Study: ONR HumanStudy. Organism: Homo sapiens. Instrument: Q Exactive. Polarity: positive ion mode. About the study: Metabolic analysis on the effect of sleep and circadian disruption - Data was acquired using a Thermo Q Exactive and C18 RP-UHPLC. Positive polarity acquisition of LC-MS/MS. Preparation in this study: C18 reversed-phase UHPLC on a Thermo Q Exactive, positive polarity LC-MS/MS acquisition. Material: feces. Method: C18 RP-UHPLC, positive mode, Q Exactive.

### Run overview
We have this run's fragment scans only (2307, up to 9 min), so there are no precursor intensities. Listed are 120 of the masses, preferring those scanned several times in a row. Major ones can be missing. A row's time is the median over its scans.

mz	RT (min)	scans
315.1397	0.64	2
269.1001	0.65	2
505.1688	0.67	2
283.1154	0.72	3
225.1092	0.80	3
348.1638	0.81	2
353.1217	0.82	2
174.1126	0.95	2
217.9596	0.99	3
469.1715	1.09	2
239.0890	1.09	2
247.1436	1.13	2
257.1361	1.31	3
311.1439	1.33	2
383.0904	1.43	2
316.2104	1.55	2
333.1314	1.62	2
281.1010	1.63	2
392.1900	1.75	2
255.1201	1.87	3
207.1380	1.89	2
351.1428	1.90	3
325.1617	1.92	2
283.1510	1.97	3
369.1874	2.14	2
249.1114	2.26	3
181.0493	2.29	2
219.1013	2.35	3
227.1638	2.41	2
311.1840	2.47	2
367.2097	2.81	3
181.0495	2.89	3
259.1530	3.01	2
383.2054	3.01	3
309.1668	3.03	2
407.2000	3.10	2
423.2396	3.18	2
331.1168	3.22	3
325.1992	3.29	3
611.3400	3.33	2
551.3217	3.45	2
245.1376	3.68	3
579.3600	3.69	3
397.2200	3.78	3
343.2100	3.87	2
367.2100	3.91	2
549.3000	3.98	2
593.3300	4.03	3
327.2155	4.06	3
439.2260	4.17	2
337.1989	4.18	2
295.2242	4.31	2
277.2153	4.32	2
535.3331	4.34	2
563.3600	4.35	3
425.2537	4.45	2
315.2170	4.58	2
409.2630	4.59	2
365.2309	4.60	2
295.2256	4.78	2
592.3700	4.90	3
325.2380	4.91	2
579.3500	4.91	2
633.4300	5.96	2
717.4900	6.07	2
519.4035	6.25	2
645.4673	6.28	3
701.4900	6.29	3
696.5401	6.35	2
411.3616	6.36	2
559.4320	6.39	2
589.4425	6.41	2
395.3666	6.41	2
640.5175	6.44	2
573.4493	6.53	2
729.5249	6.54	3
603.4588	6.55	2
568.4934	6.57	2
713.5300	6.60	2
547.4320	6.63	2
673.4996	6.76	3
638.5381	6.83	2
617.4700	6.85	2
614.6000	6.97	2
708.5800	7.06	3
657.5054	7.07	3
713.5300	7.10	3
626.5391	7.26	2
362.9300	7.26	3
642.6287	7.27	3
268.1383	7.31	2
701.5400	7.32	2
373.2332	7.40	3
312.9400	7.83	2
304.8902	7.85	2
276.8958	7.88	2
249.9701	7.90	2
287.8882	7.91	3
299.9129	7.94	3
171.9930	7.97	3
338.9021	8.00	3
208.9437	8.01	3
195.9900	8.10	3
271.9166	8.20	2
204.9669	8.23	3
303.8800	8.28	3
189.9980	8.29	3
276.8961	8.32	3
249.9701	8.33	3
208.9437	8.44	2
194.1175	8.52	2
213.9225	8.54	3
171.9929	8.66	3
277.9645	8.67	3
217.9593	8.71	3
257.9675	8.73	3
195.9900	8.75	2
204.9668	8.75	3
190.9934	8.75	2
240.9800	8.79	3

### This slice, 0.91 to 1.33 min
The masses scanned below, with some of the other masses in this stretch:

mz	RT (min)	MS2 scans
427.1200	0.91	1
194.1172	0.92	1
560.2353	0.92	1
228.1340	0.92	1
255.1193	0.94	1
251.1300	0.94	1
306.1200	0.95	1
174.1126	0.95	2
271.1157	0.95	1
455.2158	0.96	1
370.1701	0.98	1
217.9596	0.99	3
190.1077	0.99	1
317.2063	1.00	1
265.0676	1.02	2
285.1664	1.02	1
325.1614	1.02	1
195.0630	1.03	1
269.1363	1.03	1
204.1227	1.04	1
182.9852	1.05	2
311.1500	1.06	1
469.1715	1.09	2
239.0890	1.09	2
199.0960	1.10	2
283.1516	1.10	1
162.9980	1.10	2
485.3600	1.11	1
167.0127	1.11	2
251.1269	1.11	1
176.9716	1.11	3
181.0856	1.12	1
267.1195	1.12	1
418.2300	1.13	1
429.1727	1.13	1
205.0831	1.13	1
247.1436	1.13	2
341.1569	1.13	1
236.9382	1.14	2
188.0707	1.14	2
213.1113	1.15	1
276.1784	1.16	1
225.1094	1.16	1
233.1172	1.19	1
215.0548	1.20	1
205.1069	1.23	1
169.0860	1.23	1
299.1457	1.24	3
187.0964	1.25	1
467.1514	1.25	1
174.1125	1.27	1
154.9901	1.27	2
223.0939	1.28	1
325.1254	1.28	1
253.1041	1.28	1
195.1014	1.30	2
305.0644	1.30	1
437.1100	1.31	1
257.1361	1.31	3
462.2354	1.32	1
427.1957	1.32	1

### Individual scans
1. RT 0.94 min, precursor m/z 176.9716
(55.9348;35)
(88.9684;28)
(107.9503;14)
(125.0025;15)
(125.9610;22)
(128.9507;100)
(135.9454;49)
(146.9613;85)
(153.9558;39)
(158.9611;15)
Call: Reads as inorganic or metal-containing ion. Confidence 0.80.

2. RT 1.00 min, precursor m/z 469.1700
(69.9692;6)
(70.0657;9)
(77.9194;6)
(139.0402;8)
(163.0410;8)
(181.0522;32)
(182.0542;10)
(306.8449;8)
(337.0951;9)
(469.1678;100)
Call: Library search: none. Candidate ion formulas, none certain: C25H24F3N4S+, score 0.17. Small ions: 70.0657 C4H8N+. Often a marker: 70.0657 (proline immonium); isomers are possible.

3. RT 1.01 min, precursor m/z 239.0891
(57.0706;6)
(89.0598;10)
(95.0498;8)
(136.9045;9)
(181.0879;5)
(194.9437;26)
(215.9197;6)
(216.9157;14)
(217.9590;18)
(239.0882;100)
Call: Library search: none. No confident formula. Small ions: 95.0498 C6H7O+, 89.0598 C4H9O2+, 57.0706 C4H9+. Often a marker: 89.0598 (polyethylene glycol unit); isomers are possible.

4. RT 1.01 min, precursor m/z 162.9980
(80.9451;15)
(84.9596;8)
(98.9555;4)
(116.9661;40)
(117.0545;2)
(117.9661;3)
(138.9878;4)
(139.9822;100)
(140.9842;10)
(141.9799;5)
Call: Reads as inorganic or metal-containing ion. Confidence 0.80.

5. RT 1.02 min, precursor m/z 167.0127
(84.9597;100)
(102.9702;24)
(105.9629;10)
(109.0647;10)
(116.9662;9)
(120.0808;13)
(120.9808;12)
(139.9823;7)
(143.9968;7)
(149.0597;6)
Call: Reads as inorganic or metal-containing ion. This scan alone may not settle the call. Confidence 0.78.

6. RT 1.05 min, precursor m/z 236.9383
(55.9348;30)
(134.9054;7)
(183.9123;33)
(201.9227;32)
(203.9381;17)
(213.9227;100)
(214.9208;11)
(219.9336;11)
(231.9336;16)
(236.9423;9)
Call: Reads as inorganic or metal-containing ion. Confidence 0.80.

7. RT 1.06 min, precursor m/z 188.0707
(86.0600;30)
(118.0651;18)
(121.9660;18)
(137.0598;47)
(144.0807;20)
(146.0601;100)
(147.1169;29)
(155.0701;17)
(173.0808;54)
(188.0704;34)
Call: Composition C11H10NO2+; not identified further.

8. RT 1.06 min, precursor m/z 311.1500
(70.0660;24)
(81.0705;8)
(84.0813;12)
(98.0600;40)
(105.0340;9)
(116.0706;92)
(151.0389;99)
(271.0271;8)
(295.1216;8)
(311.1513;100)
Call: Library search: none. Candidate ion formulas, none certain: C17H19N4O2+, score 0.38. Small ions: 116.0706 C5H10NO2+, 84.0813 C5H10N+, 81.0705 C6H9+, 70.0660 C4H8N+. Often a marker: 70.0660 (proline immonium); isomers are possible.

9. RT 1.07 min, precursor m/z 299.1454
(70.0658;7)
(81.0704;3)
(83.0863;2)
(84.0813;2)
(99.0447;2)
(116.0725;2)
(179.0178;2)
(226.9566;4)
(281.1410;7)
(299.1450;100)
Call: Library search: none. No confident formula. Small ions: 84.0813 C5H10N+, 83.0863 C6H11+, 81.0704 C6H9+, 70.0658 C4H8N+. Often a marker: 84.0813 (lysine or pipecolate immonium), 70.0658 (proline immonium); isomers are possible.

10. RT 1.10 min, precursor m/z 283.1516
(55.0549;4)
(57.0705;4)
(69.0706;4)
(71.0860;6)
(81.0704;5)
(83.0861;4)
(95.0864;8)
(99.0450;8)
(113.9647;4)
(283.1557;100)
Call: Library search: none. No confident formula. Small ions: 99.0450 C5H7O2+, 95.0864 C7H11+, 81.0704 C6H9+, 71.0860 C5H11+, 69.0706 C5H9+.

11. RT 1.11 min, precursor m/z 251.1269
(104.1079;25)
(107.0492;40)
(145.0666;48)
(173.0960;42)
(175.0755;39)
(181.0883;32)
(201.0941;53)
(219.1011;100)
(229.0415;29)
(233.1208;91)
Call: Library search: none. No confident formula. Precursor loses CH4O to 219.1011. Small ions: 104.1079 C5H14NO+. Often a marker: 104.1079 (choline); isomers are possible.

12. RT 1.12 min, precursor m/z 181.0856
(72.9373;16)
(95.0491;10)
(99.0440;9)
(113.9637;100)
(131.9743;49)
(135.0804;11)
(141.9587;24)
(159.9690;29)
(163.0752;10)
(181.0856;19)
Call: Composition C10H13O3+; not identified further. This scan alone may not settle the call. Much of the strong signal is not assigned to this ion.

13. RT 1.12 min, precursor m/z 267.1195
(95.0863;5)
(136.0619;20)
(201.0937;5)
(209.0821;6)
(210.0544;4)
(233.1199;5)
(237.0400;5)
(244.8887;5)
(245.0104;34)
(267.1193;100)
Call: Best ion formula, uncertain: C12H20NaO5+. This scan alone may not settle the call.

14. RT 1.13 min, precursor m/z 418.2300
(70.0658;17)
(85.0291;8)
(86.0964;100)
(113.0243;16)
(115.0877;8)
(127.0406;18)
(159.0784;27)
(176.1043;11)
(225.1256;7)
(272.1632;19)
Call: C17H32N5O7+; most likely C17H31N5O7 as [M+H]+. No structure assigned. Confidence 0.95.

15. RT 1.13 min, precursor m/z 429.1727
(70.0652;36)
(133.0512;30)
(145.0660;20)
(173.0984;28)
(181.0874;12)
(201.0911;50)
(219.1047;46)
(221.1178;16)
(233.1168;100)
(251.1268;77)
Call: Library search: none. No confident formula. Small ions: 70.0652 C4H8N+. Often a marker: 70.0652 (proline immonium); isomers are possible.

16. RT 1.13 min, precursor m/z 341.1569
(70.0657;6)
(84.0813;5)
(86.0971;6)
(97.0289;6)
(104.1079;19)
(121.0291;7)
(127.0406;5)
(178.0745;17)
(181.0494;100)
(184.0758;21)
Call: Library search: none. No confident formula. Small ions: 104.1079 C5H14NO+, 86.0971 C5H12N+, 70.0657 C4H8N+. Often a marker: 104.1079 (choline); isomers are possible.

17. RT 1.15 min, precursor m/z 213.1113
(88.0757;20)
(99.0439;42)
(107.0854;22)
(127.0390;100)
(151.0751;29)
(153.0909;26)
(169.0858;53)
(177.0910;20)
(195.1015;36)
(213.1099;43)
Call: Composition C11H17O4+; not identified further. Confidence 0.98.

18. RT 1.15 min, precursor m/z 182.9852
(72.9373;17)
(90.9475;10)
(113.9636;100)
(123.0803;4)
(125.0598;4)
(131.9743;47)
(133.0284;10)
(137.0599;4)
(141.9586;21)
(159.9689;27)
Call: Reads as inorganic or metal-containing ion. Confidence 0.80.

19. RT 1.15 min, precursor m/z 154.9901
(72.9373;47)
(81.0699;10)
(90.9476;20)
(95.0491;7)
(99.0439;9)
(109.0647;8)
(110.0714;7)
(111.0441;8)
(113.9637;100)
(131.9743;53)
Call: Reads as inorganic or metal-containing ion. Confidence 0.80.

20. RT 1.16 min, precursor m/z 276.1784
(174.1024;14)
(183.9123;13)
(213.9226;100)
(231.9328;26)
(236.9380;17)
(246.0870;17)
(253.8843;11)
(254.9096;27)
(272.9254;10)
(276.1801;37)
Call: Best ion formula, uncertain: C13H26NO5+. This spectrum alone may not be enough to confirm it. Much of the strong signal is not assigned to this ion.

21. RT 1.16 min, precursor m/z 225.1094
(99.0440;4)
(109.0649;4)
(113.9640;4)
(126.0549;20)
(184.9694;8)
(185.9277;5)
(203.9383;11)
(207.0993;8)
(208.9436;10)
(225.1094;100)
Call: Best ion formula, uncertain: C10H18NaO4+. This scan alone may not settle the call.

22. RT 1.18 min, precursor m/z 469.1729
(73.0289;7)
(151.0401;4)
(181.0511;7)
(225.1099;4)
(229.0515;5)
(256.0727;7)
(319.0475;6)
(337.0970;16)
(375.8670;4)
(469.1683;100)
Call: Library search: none. No confident formula. Small ions: 73.0289 C3H5O2+.

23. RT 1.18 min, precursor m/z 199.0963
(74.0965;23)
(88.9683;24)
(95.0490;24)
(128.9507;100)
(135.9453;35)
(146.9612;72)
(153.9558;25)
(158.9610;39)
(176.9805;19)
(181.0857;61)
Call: Composition C10H15O4+; not identified further. This scan alone may not settle the call. Much of the strong signal is not assigned to this ion.

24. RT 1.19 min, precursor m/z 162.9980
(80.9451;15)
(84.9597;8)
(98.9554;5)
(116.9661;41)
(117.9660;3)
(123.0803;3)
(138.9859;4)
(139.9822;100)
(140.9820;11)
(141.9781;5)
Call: Reads as inorganic or metal-containing ion. Confidence 0.80.

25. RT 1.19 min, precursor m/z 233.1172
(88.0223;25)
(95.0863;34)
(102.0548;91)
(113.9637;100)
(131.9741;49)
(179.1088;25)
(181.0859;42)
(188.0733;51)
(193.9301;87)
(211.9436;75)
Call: Best ion formula, uncertain: C14H17O3+. This spectrum alone may not be enough to confirm it. Much of the strong signal is not assigned to this ion.

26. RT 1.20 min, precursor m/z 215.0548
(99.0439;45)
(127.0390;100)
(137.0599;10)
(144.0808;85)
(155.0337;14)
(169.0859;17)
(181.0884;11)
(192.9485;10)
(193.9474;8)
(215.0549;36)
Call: C9H11O6+; most likely C9H10O6 as [M+H]+. No structure assigned. Confidence 0.71.

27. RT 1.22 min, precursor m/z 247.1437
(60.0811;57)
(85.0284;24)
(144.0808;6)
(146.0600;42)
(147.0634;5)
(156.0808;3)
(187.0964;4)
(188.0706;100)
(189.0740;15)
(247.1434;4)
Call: [M+H]+, C14H18N2O2, [O-]C(=O)C(Cc1c[nH]c2ccccc12)[N+](C)(C)C, Hypaphorine [level 2]. Compound class: Organic acids and derivatives > Carboxylic acids and derivatives.

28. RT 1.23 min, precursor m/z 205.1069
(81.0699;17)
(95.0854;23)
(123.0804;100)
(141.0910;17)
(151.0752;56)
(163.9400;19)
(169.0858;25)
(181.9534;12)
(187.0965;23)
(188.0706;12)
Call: C9H17O5+; most likely C9H16O5 as [M+H]+. No structure assigned. Confidence 0.96.
Candidates for C9H16O5 [M+H]+, with the chance of each:
- 4-hydroxynonanedioic acid, O=C(O)CCCCC(O)CCC(=O)O: 15%
- 3-hydroxynonanedioic acid, O=C(O)CCCCCC(O)CC(=O)O (in silico): 8%
- 2-hydroxynonanedioic acid, O=C(O)CCCCCCC(O)C(=O)O: 7%
- other: 70%

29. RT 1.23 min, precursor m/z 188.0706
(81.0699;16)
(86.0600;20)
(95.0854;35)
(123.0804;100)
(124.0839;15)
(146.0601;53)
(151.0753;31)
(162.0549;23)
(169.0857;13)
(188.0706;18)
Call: Best ion formula, uncertain: C11H10NO2+. Much of the strong signal is not assigned to this ion.

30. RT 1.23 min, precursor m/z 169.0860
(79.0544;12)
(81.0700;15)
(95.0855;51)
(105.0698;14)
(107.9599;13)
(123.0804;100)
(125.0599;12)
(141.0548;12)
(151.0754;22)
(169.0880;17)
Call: Elutes with scan 28, and together they fit one molecule, C9H16O5, as [M+H]+ there and [M+H-2H2O]+ here. That would make the ion C9H13O3+.

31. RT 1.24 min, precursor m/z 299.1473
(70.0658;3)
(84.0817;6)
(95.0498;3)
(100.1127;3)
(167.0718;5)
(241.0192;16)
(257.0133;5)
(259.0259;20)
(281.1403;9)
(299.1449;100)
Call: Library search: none. No confident formula. Small ions: 100.1127 C6H14N+, 95.0498 C6H7O+, 84.0817 C5H10N+, 70.0658 C4H8N+. Often a marker: 84.0817 (lysine or pipecolate immonium), 70.0658 (proline immonium); isomers are possible.

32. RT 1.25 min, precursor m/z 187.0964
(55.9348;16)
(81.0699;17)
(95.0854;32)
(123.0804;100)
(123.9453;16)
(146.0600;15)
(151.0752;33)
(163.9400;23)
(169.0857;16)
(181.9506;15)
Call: Comes out with scan 28, and together they fit one molecule, C9H16O5, as [M+H]+ there and [M+H-H2O]+ here. That would make the ion C9H15O4+.

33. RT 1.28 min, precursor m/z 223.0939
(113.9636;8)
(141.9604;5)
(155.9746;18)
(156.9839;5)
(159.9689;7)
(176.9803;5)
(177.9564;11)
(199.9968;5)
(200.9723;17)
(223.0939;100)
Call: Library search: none. No confident formula.

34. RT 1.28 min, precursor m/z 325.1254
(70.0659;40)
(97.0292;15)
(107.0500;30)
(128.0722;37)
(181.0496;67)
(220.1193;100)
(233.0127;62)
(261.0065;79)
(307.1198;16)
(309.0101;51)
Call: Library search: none. No confident formula. Small ions: 107.0500 C7H7O+, 97.0292 C5H5O2+, 70.0659 C4H8N+. Often a marker: 70.0659 (proline immonium); isomers are possible.

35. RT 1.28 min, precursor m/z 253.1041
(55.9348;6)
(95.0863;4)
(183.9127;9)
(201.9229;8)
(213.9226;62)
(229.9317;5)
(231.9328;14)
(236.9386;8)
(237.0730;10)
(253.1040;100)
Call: Best ion formula, uncertain: C11H18NaO5+. This spectrum alone may not be enough to confirm it.

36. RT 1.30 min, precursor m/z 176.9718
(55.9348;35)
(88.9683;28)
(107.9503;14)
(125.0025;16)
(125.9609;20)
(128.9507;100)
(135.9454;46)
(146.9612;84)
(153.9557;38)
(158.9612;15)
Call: Reads as inorganic or metal-containing ion. Confidence 0.80.

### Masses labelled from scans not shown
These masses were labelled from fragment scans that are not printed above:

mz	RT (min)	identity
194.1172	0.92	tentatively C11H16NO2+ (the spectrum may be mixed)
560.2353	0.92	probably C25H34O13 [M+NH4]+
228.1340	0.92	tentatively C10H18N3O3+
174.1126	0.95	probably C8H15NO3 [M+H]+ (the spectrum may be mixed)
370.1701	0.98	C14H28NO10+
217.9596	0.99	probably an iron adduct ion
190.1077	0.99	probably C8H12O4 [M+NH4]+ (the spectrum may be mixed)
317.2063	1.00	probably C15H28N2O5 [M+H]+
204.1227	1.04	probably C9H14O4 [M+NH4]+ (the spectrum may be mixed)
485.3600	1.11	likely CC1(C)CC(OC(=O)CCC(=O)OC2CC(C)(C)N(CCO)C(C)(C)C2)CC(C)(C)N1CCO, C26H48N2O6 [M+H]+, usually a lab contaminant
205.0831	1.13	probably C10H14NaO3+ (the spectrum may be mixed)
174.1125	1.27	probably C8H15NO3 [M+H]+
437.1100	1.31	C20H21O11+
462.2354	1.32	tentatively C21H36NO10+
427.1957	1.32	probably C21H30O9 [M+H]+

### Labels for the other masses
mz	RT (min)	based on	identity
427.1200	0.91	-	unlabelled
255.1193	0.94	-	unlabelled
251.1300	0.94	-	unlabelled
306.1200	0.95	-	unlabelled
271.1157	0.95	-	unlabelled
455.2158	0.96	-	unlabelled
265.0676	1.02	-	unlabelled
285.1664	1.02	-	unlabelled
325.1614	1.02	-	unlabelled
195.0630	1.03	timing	probably [M+Na]+ of the molecule that gives 190.1077 (C8H12O4)
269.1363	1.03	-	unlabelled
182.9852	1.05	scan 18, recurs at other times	probably an inorganic or metal-containing ion (perhaps background, or a peak's tail)
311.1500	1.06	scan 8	unlabelled
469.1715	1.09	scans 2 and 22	unlabelled
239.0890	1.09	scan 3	unlabelled
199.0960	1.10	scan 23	probably C10H15O4+ (the spectrum may be mixed)
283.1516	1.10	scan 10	unlabelled
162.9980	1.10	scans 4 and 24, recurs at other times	probably an inorganic or metal-containing ion (perhaps background, or a peak's tail)
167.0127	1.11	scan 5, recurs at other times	probably an inorganic or metal-containing ion (perhaps background, or a peak's tail)
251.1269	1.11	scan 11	unlabelled
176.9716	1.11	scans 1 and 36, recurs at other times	probably an inorganic or metal-containing ion (perhaps background, or a peak's tail)
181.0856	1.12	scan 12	probably C10H13O3+ (the spectrum may be mixed)
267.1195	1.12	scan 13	tentatively C12H20NaO5+
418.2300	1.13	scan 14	probably C17H31N5O7 [M+H]+
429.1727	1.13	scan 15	unlabelled
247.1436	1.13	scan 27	putatively Hypaphorine, C14H18N2O2 [M+H]+
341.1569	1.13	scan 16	unlabelled
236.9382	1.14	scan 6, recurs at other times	probably an inorganic or metal-containing ion (perhaps background, or a peak's tail)
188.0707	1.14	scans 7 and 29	probably C11H10NO2+
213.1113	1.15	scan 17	C11H17O4+
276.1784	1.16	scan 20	tentatively C13H26NO5+ (the spectrum may be mixed)
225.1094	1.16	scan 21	tentatively C10H18NaO4+
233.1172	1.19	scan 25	tentatively C14H17O3+ (the spectrum may be mixed)
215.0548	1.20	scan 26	probably C9H10O6 [M+H]+
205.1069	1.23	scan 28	probably C9H16O5 [M+H]+
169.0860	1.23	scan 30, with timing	probably [M+H-2H2O]+ of the molecule that gives 205.1069 (C9H16O5)
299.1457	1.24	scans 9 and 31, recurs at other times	unlabelled (perhaps background, or a peak's tail)
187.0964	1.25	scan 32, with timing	probably [M+H-H2O]+ of the molecule that gives 205.1069 (C9H16O5)
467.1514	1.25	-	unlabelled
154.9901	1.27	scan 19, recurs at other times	probably an inorganic or metal-containing ion (perhaps background, or a peak's tail)
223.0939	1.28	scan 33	unlabelled
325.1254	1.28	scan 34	unlabelled
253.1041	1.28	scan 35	tentatively C11H18NaO5+
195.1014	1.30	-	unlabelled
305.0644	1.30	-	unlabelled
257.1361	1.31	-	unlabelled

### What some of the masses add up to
- At 0.99 min, 2 masses probably come from one molecule, C8H12O4: 190.1077 [M+NH4]+ and 195.0630 [M+Na]+.
- At 1.23 min, 3 masses probably come from one molecule, C9H16O5: 205.1069 [M+H]+, 187.0964 [M+H-H2O]+ and 169.0860 [M+H-2H2O]+.